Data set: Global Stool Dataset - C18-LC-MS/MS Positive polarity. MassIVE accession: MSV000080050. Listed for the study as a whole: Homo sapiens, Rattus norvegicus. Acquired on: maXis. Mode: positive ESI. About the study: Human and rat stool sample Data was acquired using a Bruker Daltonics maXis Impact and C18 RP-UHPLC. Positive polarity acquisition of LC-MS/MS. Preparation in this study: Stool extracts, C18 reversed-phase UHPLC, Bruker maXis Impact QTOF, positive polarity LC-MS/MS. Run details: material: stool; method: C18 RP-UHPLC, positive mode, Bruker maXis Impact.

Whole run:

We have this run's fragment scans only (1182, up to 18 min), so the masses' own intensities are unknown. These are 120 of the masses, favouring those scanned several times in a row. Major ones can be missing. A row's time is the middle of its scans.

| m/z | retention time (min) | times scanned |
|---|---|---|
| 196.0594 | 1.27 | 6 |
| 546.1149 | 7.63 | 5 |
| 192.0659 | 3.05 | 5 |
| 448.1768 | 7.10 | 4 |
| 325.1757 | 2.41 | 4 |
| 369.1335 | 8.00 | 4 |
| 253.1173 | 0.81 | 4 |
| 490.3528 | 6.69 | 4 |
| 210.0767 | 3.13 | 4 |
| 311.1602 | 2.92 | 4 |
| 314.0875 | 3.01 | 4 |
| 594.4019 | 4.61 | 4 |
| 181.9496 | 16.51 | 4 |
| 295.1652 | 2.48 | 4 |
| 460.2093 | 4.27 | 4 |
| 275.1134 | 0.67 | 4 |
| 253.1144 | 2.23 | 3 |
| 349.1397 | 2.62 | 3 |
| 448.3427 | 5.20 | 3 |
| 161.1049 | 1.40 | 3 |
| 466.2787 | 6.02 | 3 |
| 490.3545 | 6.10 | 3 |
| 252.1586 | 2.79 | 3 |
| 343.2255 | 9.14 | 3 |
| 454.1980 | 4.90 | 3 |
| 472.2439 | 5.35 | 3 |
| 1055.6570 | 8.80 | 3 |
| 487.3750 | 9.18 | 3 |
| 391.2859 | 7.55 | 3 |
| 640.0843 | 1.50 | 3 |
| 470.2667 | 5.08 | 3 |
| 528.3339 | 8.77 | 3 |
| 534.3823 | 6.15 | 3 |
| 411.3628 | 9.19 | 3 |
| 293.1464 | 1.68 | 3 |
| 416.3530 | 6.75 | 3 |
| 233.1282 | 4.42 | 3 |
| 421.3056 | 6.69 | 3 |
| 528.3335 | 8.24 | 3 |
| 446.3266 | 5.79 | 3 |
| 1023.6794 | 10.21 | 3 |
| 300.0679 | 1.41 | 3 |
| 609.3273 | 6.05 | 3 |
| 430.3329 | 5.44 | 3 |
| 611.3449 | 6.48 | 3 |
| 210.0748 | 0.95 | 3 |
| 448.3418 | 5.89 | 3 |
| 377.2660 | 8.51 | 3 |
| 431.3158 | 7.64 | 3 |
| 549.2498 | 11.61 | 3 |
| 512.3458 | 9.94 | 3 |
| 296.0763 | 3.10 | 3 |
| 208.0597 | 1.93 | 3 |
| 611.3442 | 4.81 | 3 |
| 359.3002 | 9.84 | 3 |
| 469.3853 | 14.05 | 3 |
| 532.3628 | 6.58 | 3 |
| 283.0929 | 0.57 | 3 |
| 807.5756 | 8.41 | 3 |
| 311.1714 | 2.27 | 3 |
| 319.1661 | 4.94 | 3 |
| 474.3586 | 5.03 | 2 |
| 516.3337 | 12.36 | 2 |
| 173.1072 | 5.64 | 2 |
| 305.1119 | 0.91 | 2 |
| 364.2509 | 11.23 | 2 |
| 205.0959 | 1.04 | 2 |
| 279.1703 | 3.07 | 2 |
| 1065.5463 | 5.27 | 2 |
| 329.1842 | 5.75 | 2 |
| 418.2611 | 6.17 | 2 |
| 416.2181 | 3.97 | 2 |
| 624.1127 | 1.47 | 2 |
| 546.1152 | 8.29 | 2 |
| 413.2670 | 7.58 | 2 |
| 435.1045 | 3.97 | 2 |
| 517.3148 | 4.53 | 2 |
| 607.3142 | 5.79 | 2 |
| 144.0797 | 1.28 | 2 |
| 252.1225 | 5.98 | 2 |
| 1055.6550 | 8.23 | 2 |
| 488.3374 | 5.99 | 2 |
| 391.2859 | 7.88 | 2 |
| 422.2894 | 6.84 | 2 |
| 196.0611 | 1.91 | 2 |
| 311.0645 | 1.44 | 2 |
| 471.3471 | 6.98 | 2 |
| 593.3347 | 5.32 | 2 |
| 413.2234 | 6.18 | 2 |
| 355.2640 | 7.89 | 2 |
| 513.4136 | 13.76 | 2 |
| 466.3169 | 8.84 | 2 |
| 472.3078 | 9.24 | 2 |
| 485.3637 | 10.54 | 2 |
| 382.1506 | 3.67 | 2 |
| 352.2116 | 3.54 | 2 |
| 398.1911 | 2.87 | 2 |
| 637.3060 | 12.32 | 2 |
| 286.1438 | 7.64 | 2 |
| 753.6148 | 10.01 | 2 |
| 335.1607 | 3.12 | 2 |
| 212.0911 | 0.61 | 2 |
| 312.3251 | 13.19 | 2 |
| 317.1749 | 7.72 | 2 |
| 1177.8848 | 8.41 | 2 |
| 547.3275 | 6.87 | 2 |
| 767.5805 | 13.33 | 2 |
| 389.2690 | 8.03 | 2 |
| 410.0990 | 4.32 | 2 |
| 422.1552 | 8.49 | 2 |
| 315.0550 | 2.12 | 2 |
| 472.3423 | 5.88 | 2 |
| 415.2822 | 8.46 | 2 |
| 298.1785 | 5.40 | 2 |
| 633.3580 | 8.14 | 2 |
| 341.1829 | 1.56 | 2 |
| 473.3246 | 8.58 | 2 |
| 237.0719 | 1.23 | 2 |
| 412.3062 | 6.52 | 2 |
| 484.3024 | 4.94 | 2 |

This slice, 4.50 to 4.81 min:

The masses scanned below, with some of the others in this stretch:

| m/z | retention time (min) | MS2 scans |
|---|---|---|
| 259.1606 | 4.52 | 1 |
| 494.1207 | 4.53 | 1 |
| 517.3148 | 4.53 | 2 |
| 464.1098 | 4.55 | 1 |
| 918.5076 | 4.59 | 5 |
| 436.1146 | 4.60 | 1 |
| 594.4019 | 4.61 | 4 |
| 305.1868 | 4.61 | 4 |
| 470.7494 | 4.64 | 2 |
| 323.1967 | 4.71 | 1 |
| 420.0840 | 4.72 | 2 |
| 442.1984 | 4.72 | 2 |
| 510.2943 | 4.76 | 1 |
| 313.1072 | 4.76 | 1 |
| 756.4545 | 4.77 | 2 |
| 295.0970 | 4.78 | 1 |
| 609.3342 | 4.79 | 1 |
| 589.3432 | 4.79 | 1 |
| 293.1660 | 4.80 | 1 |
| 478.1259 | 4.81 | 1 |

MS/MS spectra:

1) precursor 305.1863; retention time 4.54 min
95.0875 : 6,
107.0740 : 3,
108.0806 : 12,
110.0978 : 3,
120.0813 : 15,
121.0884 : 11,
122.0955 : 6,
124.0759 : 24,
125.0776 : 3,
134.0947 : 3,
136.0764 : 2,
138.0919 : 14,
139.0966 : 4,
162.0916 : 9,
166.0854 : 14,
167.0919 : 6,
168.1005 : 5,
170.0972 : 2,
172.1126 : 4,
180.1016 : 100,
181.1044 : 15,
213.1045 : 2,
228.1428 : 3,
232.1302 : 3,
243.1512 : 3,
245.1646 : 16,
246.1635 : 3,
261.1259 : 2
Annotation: The ion is C17H25N2O3+.
Peak assignments: 108.0806 = C7H10N+ | 120.0813 = C8H10N+ | 122.0955 = C8H12N+ | 124.0759 = C7H10NO+ | 138.0919 = C8H12NO+ | 162.0916 = C10H12NO+ | 166.0854 = C9H12NO2+ | 168.1005 = C9H14NO2+ | 180.1016 = C10H14NO2+ | 245.1646 = C15H21N2O+ loss of C2H4O2

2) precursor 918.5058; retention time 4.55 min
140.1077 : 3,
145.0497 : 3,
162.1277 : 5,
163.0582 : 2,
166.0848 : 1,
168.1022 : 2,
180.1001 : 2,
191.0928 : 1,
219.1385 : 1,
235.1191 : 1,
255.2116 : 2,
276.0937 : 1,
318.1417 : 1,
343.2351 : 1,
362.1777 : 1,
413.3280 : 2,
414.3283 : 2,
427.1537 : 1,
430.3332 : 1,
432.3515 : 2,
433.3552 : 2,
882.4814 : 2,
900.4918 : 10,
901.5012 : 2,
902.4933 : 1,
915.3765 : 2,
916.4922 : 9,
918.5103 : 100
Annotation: Tentative composition C45H76NO18+.
Peak assignments: 140.1077 = C8H14NO+ | 145.0497 = C6H9O4+ | 162.1277 = C11H16N+ | 166.0848 = C9H12NO2+ | 168.1022 = C9H14NO2+ | 180.1001 = C10H14NO2+ | 219.1385 = C14H19O2+ | 255.2116 = C19H27+ | 276.0937 = C7H18NO10+ | 362.1777 = C16H28NO8+ | 427.1537 = C27H23O5+ | 430.3332 = C27H44NO3+ | 882.4814 = C45H72NO16+ loss of 2 H2O | 900.4918 = C45H74NO17+ loss of H2O | 918.5103 = precursor

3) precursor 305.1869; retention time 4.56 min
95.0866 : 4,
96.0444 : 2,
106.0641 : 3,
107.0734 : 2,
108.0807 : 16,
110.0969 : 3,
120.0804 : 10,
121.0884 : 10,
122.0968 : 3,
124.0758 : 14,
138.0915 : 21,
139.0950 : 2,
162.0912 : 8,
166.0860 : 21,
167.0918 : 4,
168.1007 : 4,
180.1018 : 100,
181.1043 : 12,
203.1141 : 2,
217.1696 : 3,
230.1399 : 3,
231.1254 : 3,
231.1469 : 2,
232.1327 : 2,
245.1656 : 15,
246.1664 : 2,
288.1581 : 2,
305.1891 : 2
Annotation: The ion is C17H25N2O3+.
Peak assignments: 108.0807 = C7H10N+ | 120.0804 = C8H10N+ | 124.0758 = C7H10NO+ | 138.0915 = C8H12NO+ | 162.0912 = C10H12NO+ | 166.0860 = C9H12NO2+ | 180.1018 = C10H14NO2+ | 245.1656 = C15H21N2O+ loss of C2H4O2

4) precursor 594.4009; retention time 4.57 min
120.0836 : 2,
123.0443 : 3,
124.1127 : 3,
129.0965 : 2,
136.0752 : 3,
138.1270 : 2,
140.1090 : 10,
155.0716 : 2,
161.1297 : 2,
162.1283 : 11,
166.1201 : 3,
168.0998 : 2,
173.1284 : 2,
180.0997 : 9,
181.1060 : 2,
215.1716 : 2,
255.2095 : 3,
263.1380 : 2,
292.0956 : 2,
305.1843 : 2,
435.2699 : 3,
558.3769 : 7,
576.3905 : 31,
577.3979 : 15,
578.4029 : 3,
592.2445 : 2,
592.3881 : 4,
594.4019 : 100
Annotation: Likely formula C33H55NO8 ([M+H]+, ion C33H56NO8+).
Peak assignments: 123.0443 = C7H7O2+ | 124.1127 = C8H14N+ | 136.0752 = C8H10NO+ | 138.1270 = C9H16N+ | 162.1283 = C11H16N+ | 255.2095 = C19H27+ | 292.0956 = C18H14NO3+ | 435.2699 = C25H39O6+ | 558.3769 = C33H52NO6+ loss of 2 H2O | 576.3905 = C33H54NO7+ loss of H2O | 594.4019 = precursor

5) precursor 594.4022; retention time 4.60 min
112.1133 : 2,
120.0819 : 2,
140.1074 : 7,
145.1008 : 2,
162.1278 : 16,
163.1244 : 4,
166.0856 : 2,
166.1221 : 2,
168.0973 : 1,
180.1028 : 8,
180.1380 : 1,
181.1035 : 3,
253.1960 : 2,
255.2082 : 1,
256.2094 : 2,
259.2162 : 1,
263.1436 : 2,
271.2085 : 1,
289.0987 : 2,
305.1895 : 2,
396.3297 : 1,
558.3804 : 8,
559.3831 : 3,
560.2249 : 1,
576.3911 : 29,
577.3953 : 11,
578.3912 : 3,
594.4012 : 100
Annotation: Likely formula C33H55NO8 ([M+H]+, ion C33H56NO8+).
Peak assignments: 140.1074 = C8H14NO+ | 145.1008 = C11H13+ | 162.1278 = C11H16N+ | 166.0856 = C9H12NO2+ | 166.1221 = C10H16NO+ | 180.1028 = C10H14NO2+ | 180.1380 = C11H18NO+ | 253.1960 = C19H25+ | 255.2082 = C19H27+ | 263.1436 = C19H19O+ | 305.1895 = C22H25O+ | 558.3804 = C33H52NO6+ loss of 2 H2O | 576.3911 = C33H54NO7+ loss of H2O | 594.4012 = precursor

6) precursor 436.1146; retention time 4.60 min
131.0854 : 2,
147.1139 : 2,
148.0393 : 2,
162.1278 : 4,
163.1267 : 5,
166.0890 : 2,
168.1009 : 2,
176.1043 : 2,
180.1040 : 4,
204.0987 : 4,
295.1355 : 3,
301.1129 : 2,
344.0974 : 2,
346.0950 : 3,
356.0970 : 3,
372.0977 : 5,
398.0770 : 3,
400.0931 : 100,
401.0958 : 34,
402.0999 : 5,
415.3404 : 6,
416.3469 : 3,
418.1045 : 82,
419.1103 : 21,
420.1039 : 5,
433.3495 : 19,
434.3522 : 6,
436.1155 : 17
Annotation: Mass differences fit H2O to 418.1045, 2 H2O to 400.0931. Tentative formulas, best first: C20H20F2N3O4S+, score 0.27. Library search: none.

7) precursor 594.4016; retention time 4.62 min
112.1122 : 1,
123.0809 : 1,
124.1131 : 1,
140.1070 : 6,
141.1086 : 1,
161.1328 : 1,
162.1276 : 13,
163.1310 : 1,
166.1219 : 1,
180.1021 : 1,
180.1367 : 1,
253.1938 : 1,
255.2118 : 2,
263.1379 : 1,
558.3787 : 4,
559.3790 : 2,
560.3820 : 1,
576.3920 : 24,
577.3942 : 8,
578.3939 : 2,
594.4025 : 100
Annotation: Likely formula C33H55NO8 ([M+H]+, ion C33H56NO8+).
Peak assignments: 140.1070 = C8H14NO+ | 162.1276 = C11H16N+ | 166.1219 = C10H16NO+ | 255.2118 = C19H27+ | 558.3787 = C33H52NO6+ loss of 2 H2O | 576.3920 = C33H54NO7+ loss of H2O | 594.4025 = precursor

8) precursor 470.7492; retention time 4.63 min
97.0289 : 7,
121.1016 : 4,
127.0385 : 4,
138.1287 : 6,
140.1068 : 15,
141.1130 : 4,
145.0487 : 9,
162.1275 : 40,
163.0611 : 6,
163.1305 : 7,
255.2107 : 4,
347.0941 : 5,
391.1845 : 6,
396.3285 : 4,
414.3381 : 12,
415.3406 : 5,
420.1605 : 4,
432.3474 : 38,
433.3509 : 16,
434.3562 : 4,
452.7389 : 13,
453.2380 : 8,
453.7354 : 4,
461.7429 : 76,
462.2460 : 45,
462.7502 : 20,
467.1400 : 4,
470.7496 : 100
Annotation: Mass differences fit H2O to 452.7389. Low-mass fragments fit 162.1275 C11H16N+, 138.1287 C9H16N+, 97.0289 C5H5O2+. No confident formula. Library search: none.

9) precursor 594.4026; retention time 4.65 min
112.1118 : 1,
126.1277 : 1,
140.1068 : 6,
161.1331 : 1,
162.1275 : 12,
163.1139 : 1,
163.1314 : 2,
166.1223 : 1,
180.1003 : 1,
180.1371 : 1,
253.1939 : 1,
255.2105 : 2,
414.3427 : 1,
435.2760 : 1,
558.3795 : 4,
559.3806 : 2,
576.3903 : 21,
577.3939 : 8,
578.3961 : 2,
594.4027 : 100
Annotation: Likely formula C33H55NO8 ([M+H]+, ion C33H56NO8+). Likely class: Steroids and steroid derivatives.
Peak assignments: 140.1068 = C8H14NO+ | 161.1331 = C12H17+ | 162.1275 = C11H16N+ | 166.1223 = C10H16NO+ | 255.2105 = C19H27+ | 558.3795 = C33H52NO6+ loss of 2 H2O | 576.3903 = C33H54NO7+ loss of H2O | 594.4027 = precursor

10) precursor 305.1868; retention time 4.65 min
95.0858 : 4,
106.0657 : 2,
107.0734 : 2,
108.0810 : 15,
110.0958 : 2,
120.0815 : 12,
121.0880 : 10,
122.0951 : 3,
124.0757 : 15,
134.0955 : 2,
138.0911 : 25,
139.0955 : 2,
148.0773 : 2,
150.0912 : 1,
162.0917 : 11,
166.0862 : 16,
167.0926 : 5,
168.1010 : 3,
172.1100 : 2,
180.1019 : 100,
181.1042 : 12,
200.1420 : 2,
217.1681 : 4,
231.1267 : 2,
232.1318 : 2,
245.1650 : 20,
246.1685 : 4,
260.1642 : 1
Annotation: The ion is C17H25N2O3+.
Peak assignments: 108.0810 = C7H10N+ | 120.0815 = C8H10N+ | 124.0757 = C7H10NO+ | 138.0911 = C8H12NO+ | 162.0917 = C10H12NO+ | 166.0862 = C9H12NO2+ | 180.1019 = C10H14NO2+ | 245.1650 = C15H21N2O+ loss of C2H4O2

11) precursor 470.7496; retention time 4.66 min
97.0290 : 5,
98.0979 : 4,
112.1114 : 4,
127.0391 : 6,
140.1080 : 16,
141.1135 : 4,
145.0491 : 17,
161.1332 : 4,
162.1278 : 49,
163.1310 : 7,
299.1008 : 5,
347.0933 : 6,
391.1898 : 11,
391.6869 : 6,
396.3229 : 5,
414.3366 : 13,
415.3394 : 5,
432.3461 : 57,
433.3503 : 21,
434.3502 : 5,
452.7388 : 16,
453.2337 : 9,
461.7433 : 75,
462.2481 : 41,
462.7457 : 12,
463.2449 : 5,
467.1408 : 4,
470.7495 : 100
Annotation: Mass differences fit H2O to 452.7388. Low-mass fragments fit 162.1278 C11H16N+, 161.1332 C12H17+, 112.1114 C7H14N+, 97.0290 C5H5O2+. No confident formula. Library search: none.

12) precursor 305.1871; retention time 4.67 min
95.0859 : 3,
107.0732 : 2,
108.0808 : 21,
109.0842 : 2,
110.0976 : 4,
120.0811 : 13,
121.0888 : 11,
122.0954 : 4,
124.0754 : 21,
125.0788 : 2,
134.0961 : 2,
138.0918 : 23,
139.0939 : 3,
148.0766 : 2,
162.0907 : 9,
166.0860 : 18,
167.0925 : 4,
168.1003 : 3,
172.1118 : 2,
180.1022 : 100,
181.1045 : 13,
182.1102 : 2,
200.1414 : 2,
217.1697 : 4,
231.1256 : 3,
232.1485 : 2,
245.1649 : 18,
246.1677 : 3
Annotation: The ion is C17H25N2O3+.
Peak assignments: 108.0808 = C7H10N+ | 120.0811 = C8H10N+ | 122.0954 = C8H12N+ | 124.0754 = C7H10NO+ | 138.0918 = C8H12NO+ | 162.0907 = C10H12NO+ | 166.0860 = C9H12NO2+ | 180.1022 = C10H14NO2+ | 217.1697 = C14H21N2+ loss of C3H4O3 | 245.1649 = C15H21N2O+ loss of C2H4O2

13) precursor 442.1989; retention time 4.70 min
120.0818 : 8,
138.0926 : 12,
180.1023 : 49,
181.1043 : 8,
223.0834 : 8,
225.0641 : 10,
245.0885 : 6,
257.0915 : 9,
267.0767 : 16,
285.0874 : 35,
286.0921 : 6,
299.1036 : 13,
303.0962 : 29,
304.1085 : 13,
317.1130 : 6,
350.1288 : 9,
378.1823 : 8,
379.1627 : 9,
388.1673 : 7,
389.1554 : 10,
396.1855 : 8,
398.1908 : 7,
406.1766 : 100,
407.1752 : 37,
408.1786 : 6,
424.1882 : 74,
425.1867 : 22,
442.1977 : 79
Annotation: Likely formula C23H27N3O6 ([M+H]+, ion C23H28N3O6+).
Peak assignments: 120.0818 = C8H10N+ | 180.1023 = C10H14NO2+ | 225.0641 = C13H9N2O2+ | 257.0915 = C14H13N2O3+ | 267.0767 = C15H11N2O3+ | 285.0874 = C15H13N2O4+ | 303.0962 = C15H15N2O5+ | 317.1130 = C16H17N2O5+ | 378.1823 = C22H24N3O3+ loss of CH2O2 + H2O | 379.1627 = C22H23N2O4+ loss of CH5NO2 | 388.1673 = C23H22N3O3+ loss of 3 H2O | 406.1766 = C23H24N3O4+ loss of 2 H2O | 424.1882 = C23H26N3O5+ loss of H2O | 442.1977 = precursor

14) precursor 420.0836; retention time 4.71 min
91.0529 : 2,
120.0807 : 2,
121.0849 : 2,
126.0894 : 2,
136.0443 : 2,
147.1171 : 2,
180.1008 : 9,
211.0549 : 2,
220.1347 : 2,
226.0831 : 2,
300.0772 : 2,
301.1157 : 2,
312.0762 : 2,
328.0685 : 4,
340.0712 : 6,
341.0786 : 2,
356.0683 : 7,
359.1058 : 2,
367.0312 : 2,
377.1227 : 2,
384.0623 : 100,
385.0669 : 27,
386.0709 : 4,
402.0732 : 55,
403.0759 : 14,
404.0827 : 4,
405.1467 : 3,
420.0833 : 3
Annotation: Likely formula C21H13N3O7 ([M+H]+, ion C21H14N3O7+).
Peak assignments: 402.0732 = C21H12N3O6+ loss of H2O | 420.0833 = precursor

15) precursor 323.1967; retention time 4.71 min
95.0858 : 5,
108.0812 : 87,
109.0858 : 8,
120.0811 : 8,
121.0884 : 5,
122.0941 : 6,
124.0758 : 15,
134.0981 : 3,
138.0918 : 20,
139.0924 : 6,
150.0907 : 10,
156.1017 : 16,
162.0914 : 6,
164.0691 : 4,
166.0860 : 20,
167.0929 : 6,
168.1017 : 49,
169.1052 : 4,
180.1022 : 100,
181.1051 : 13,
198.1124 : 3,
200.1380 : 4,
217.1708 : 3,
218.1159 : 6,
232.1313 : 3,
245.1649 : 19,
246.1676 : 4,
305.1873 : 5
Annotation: Tentative composition C17H27N2O4+.
Peak assignments: 95.0858 = C7H11+ | 108.0812 = C7H10N+ | 120.0811 = C8H10N+ | 124.0758 = C7H10NO+ | 138.0918 = C8H12NO+ | 150.0907 = C9H12NO+ | 156.1017 = C8H14NO2+ | 162.0914 = C10H12NO+ | 166.0860 = C9H12NO2+ | 168.1017 = C9H14NO2+ | 180.1022 = C10H14NO2+ | 218.1159 = C13H16NO2+ | 245.1649 = C15H21N2O+ loss of C2H6O3 | 305.1873 = C17H25N2O3+ loss of H2O

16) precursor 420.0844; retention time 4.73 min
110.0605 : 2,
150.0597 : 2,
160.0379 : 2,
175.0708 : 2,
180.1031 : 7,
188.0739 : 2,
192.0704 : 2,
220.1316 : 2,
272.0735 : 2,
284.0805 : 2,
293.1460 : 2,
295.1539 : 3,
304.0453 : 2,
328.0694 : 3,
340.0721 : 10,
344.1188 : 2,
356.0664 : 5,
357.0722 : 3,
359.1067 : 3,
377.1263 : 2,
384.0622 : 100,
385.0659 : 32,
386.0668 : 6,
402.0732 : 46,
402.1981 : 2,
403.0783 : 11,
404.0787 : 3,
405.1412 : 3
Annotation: Likely formula C21H13N3O7 ([M+H]+, ion C21H14N3O7+).
Peak assignments: 402.0732 = C21H12N3O6+ loss of H2O

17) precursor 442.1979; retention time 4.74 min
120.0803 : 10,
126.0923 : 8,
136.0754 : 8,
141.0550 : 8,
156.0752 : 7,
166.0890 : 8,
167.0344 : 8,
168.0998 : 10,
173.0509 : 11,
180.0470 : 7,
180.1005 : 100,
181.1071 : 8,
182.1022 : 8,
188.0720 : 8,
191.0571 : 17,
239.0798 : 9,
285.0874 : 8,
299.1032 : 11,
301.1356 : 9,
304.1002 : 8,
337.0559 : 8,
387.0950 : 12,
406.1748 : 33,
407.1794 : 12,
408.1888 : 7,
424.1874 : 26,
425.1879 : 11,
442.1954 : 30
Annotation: Likely formula C23H27N3O6 ([M+H]+, ion C23H28N3O6+). A better scan would help confirm this.
Peak assignments: 120.0803 = C8H10N+ | 126.0923 = C7H12NO+ | 136.0754 = C8H10NO+ | 141.0550 = C7H9O3+ | 156.0752 = C6H10N3O2+ | 167.0344 = C8H7O4+ | 180.1005 = C10H14NO2+ | 181.1071 = C7H17O5+ | 239.0798 = C14H11N2O2+ | 285.0874 = C15H13N2O4+ | 299.1032 = C16H15N2O4+ | 406.1748 = C23H24N3O4+ loss of 2 H2O | 424.1874 = C23H26N3O5+ loss of H2O | 442.1954 = precursor

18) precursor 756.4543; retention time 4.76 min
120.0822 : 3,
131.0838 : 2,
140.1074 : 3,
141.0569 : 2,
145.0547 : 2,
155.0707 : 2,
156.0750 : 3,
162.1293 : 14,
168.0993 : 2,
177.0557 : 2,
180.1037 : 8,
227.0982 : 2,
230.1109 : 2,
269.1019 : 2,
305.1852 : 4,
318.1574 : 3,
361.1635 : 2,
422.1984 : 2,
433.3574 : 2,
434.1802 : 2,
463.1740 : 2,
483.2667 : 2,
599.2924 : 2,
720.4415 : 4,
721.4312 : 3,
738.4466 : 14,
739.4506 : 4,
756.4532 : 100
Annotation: Mass differences fit H2O to 738.4466. Low-mass fragments fit 140.1074 C8H14NO+. No confident formula. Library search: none.

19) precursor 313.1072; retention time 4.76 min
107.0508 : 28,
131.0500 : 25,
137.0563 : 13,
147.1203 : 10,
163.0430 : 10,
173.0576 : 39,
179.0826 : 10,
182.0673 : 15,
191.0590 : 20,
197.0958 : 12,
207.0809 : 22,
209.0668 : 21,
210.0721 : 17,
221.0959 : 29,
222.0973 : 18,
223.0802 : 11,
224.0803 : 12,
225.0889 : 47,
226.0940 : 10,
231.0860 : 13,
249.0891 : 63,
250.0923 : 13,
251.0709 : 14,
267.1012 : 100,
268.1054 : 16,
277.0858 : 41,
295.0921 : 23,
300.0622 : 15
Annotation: Tentative composition C18H17O5+. This ion alone may not settle the call.
Peak assignments: 131.0500 = C9H7O+ | 197.0958 = C14H13O+ | 207.0809 = C15H11O+ | 221.0959 = C16H13O+ loss of C2H4O4 | 225.0889 = C15H13O2+ loss of C3H4O3 | 249.0891 = C17H13O2+ loss of CH2O2 + H2O | 251.0709 = C16H11O3+ loss of C2H6O2 | 267.1012 = C17H15O3+ loss of CH2O2 | 277.0858 = C18H13O3+ loss of 2 H2O

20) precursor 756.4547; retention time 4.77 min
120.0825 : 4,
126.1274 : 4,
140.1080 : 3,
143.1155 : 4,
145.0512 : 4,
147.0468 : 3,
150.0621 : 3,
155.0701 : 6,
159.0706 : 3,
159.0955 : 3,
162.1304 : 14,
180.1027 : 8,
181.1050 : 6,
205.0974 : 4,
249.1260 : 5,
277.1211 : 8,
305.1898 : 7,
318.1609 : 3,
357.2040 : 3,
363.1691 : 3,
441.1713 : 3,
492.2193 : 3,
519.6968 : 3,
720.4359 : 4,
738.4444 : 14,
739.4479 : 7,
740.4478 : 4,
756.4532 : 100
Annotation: Mass differences fit H2O to 738.4444, 2 H2O to 720.4359. Low-mass fragments fit 140.1080 C8H14NO+, 126.1274 C8H16N+. No confident formula. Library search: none.

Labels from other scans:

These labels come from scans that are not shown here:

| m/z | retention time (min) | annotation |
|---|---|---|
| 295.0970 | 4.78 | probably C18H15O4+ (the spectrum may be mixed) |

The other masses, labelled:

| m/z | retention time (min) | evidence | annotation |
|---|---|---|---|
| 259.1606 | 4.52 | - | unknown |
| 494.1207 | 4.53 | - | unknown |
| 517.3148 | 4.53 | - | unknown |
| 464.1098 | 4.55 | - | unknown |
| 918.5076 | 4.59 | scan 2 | tentatively C45H76NO18+ |
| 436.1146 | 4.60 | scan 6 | unknown |
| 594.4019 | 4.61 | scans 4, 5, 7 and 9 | probably C33H55NO8 [M+H]+ |
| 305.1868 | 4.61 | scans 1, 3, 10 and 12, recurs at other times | C17H25N2O3+ (perhaps background, or a peak's tail) |
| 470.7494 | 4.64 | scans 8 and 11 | unknown |
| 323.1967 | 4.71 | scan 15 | tentatively C17H27N2O4+ |
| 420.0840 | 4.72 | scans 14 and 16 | probably C21H13N3O7 [M+H]+ |
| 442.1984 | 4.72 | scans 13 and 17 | probably C23H27N3O6 [M+H]+ |
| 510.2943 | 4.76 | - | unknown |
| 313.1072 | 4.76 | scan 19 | tentatively C18H17O5+ |
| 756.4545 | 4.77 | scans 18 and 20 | unknown |
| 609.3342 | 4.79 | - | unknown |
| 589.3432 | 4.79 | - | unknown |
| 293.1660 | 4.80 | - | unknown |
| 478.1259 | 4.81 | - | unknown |